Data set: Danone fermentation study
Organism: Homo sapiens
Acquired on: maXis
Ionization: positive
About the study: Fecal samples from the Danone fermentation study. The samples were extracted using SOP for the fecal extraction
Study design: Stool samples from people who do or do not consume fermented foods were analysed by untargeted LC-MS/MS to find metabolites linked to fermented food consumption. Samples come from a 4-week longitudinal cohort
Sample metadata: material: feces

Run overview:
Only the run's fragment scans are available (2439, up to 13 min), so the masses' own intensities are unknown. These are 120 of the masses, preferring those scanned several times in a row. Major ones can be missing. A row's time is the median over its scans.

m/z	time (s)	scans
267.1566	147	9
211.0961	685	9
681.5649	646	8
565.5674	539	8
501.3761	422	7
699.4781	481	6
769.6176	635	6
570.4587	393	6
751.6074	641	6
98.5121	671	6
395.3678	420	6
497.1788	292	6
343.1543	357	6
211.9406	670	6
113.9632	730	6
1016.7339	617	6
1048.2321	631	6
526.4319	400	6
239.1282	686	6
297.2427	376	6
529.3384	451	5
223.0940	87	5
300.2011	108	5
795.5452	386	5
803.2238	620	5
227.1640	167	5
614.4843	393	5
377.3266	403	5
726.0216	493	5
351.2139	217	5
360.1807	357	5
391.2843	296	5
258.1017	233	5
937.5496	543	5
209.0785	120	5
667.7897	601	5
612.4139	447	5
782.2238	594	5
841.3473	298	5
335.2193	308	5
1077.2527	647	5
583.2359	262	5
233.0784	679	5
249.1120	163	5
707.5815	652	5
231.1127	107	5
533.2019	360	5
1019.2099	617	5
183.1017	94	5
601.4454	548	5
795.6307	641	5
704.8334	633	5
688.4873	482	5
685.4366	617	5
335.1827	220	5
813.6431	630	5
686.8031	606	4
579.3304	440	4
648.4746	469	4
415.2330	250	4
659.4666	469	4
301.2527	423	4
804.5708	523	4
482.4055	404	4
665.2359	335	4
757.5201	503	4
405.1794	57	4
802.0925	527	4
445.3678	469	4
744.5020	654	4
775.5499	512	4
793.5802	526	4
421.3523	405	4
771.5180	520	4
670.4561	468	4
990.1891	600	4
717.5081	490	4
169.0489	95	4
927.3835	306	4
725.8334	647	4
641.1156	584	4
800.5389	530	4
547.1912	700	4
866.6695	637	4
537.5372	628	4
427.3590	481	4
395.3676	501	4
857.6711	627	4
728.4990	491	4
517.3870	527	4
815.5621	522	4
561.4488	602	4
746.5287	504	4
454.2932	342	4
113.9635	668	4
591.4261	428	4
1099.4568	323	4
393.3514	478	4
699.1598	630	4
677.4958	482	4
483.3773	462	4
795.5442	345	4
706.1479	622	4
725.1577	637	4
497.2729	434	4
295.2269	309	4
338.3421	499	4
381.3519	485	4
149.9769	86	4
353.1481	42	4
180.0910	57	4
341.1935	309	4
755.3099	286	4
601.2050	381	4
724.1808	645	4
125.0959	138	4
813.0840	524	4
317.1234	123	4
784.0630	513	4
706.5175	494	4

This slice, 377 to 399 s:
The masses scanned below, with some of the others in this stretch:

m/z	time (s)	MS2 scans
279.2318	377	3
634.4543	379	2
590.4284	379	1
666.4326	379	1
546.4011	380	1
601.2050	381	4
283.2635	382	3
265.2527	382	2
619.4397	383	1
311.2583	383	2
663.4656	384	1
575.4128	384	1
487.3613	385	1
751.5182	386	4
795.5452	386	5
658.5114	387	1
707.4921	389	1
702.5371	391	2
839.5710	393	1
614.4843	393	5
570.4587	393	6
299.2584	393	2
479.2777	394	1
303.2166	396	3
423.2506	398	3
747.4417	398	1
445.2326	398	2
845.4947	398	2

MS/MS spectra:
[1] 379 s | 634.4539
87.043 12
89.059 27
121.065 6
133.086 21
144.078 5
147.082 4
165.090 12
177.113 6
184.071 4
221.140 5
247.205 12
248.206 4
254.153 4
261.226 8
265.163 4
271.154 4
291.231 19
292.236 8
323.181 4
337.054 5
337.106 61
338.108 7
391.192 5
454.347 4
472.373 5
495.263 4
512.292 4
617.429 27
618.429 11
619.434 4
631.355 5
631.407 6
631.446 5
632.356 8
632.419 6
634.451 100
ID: Best ion formula, uncertain: C33H64NO10+. A better scan would help confirm this. (p = 0.87).
Assigned peaks: 87.043: C4H7O2+ | 89.059: C4H9O2+ | 121.065: C8H9O+ | 133.086: C6H13O3+ | 165.090: C10H13O2+ | 177.113: C8H17O4+ | 247.205: C17H27O+ | 254.153: C17H20NO+ | 271.154: C14H23O5+ | 291.231: C19H31O2+ | 323.181: C25H23+ | 617.429: C33H61O10+ | 634.451: precursor

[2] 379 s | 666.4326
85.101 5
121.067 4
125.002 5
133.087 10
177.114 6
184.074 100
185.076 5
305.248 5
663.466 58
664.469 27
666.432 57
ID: Likely the lipid PC 25:1;O2 (C33H64NO10P, [M+H]+). A better scan would help confirm this. (p = 0.76).
Assigned peaks: 85.101: C6H13+ | 184.074: C5H15NO4P+ | 305.248: C20H33O2+ | 666.432: precursor

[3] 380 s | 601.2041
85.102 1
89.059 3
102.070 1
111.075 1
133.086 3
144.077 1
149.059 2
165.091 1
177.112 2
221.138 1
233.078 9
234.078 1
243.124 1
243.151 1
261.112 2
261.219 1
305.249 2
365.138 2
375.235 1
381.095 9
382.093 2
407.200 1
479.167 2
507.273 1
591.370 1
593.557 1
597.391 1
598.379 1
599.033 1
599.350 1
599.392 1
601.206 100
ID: Best ion formula, uncertain: C32H34NaO10+. A better scan would help confirm this. (p = 0.74).
Assigned peaks: 85.102: C6H13+ | 89.059: C4H9O2+ | 133.086: C6H13O3+ | 149.059: C9H9O2+ | 165.091: C10H13O2+ | 177.112: C8H17O4+ | 221.138: C10H21O5+ | 233.078: C11H14NaO4+ | 243.124: C12H19O5+ | 261.112: C15H17O4+ | 365.138: C22H21O5+ | 479.167: C25H28NaO8+ | 601.206: precursor

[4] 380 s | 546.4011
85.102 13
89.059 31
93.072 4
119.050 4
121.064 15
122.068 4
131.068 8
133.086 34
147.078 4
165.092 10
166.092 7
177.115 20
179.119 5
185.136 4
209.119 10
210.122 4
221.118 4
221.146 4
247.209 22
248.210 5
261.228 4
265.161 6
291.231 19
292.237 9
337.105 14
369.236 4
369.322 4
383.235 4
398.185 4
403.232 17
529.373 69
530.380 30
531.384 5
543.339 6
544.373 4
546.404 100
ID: Neutral losses: NH3 to 529.373. Low-mass fragments fit 165.092 C10H13O2+, 89.059 C4H9O2+. Often a marker: 89.059 (polyethylene glycol unit); isomers are possible.

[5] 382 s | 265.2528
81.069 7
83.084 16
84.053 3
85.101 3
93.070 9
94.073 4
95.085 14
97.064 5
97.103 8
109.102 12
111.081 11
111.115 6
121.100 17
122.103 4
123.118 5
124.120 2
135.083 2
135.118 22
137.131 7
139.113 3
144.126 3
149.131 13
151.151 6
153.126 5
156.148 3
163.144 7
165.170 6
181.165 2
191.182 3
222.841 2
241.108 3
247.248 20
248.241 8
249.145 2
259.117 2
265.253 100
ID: Composition C18H33O+; not identified further. A better scan would help confirm this.

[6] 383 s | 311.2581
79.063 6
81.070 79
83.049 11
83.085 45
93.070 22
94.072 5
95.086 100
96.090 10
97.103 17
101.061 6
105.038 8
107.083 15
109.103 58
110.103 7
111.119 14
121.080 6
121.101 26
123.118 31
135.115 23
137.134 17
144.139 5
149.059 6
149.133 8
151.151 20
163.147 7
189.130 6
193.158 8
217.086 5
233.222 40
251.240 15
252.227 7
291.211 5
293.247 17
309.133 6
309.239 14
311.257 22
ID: Composition C19H35O3+; not identified further. A better scan would help confirm this. (p = 0.94).
Assigned peaks: 81.070: C6H9+ | 83.049: C5H7O+ | 83.085: C6H11+ | 93.070: C7H9+ | 95.086: C7H11+ | 121.101: C9H13+ | 163.147: C12H19+ | 193.158: C13H21O+ | 293.247: C19H33O2+ | 311.257: precursor

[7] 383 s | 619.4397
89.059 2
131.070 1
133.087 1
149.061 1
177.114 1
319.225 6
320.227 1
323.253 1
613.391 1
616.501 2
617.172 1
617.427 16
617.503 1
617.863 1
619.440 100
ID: Best ion formula, uncertain: C31H64NaO10+. Another ion of the same compound would help confirm this.

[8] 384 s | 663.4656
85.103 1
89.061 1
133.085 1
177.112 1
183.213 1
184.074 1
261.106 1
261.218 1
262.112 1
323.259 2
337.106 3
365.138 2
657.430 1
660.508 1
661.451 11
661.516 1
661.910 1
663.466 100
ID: Best ion formula, uncertain: C33H68NaO11+. Another ion of the same compound would help confirm this.

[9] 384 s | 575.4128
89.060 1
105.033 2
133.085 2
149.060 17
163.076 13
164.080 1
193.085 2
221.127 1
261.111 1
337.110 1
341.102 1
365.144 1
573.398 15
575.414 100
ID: Likely formula C29H60O9 ([M+Na]+, ion C29H60NaO9+). (p = 0.88). Likely class: Organooxygen compounds. Another ion of the same compound would help confirm this.
Assigned peaks: 89.060: C4H9O2+ | 105.033: C7H5O+ | 133.085: C6H13O3+ | 149.060: C9H9O2+ | 163.076: C10H11O2+ | 193.085: C11H13O3+ | 575.414: precursor

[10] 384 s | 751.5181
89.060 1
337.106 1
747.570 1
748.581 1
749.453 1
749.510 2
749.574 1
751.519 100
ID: Composition C37H76NaO13+; not identified further. Another ion of the same compound would help confirm this.

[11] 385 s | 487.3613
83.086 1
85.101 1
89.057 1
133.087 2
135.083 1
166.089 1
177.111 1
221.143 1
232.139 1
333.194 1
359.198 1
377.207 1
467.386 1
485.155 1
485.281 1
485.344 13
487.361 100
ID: Best ion formula, uncertain: C25H52NaO7+. Another ion of the same compound would help confirm this.

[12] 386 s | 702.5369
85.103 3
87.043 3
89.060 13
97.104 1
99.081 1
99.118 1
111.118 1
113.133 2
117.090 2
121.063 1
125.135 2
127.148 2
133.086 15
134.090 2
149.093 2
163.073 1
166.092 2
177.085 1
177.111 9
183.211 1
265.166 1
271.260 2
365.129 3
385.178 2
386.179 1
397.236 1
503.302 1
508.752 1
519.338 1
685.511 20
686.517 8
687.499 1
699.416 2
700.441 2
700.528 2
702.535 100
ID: Best ion formula, uncertain: C35H76NO12+. A better scan would help confirm this. (p = 0.80).
Ranked candidates for C35H72O12 [M+NH4]+: CCCCCCCCCCCCCOCCOCCOCCOCCOCCOCCOCCOCCOCCOCCOCCO 0.14 | none of these 0.86
Assigned peaks: 87.043: C4H7O2+ | 89.060: C4H9O2+ | 111.118: C8H15+ | 113.133: C8H17+ | 117.090: C6H13O2+ | 127.148: C9H19+ | 133.086: C6H13O3+ | 183.211: C13H27+ | 265.166: C12H25O6+ | 685.511: C35H73O12+ | 702.535: precursor

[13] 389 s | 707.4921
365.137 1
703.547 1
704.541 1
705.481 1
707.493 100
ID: Best ion formula, uncertain: C35H72NaO12+. Another ion of the same compound would help confirm this.

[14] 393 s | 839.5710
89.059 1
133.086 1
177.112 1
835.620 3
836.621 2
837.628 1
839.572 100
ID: Low-mass fragments fit 133.086 C6H13O3+, 89.059 C4H9O2+. Often a marker: 133.086 (polyethylene glycol unit), 89.059 (polyethylene glycol unit); isomers are possible.

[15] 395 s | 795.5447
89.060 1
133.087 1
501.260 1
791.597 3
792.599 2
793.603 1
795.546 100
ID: Best ion formula, uncertain: C39H80NaO14+. Another ion of the same compound would help confirm this.

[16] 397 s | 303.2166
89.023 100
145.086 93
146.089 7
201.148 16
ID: [M+H]+ of C16H30O5, probably dibutyl 2-butoxybutanedioate, CCCCOC(=O)CC(OCCCC)C(=O)OCCCC. (p = 0.72).
Ranked candidates for C16H30O5 [M+H]+: dibutyl 2-butoxybutanedioate, CCCCOC(=O)CC(OCCCC)C(=O)OCCCC 0.72 | bis(2-methylpropyl) 2-(2-methylpropoxy)butanedioate, CC(C)COC(=O)CC(OCC(C)C)C(=O)OCC(C)C 0.03 | none of these 0.25
Assigned peaks: 89.023: C3H5O3+ | 145.086: C7H13O3+ | 201.148: C11H21O3+

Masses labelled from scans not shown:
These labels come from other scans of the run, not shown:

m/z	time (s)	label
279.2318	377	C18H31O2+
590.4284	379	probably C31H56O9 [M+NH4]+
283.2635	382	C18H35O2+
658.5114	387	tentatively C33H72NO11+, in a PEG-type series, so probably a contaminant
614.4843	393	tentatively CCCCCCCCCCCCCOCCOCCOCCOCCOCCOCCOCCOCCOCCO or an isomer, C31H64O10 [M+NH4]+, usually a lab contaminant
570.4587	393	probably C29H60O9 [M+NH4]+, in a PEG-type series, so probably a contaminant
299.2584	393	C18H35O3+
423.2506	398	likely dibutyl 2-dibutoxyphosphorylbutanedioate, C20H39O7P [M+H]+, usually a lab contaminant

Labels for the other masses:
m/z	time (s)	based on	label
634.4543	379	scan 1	tentatively C33H64NO10+
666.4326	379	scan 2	likely PC 25:1;O2, C33H64NO10P [M+H]+
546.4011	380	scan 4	no label
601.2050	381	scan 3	tentatively C32H34NaO10+
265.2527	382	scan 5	probably C18H33O+
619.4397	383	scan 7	tentatively C31H64NaO10+
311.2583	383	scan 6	probably C19H35O3+
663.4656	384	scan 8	tentatively C33H68NaO11+
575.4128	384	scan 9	probably C29H60O9 [M+Na]+
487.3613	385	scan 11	tentatively C25H52NaO7+
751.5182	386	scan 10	probably C37H76NaO13+
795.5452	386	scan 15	tentatively C39H80NaO14+
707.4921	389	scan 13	tentatively C35H72NaO12+
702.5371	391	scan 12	tentatively C35H76NO12+, in a PEG-type series, so probably a contaminant
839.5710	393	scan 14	no label
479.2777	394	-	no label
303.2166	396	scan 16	likely dibutyl 2-butoxybutanedioate, C16H30O5 [M+H]+, usually a lab contaminant
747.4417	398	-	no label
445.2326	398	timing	probably [M+Na]+ of the molecule that gives 423.2506 (likely dibutyl 2-dibutoxyphosphorylbutanedioate), usually a lab contaminant
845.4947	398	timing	probably [2M+H]+ of the molecule that gives 423.2506 (likely dibutyl 2-dibutoxyphosphorylbutanedioate), usually a lab contaminant

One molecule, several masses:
- At 398 s, 3 masses probably come from one molecule, likely dibutyl 2-dibutoxyphosphorylbutanedioate (C20H39O7P), usually a lab contaminant: 423.2506 [M+H]+, 445.2326 [M+Na]+ and 845.4947 [2M+H]+.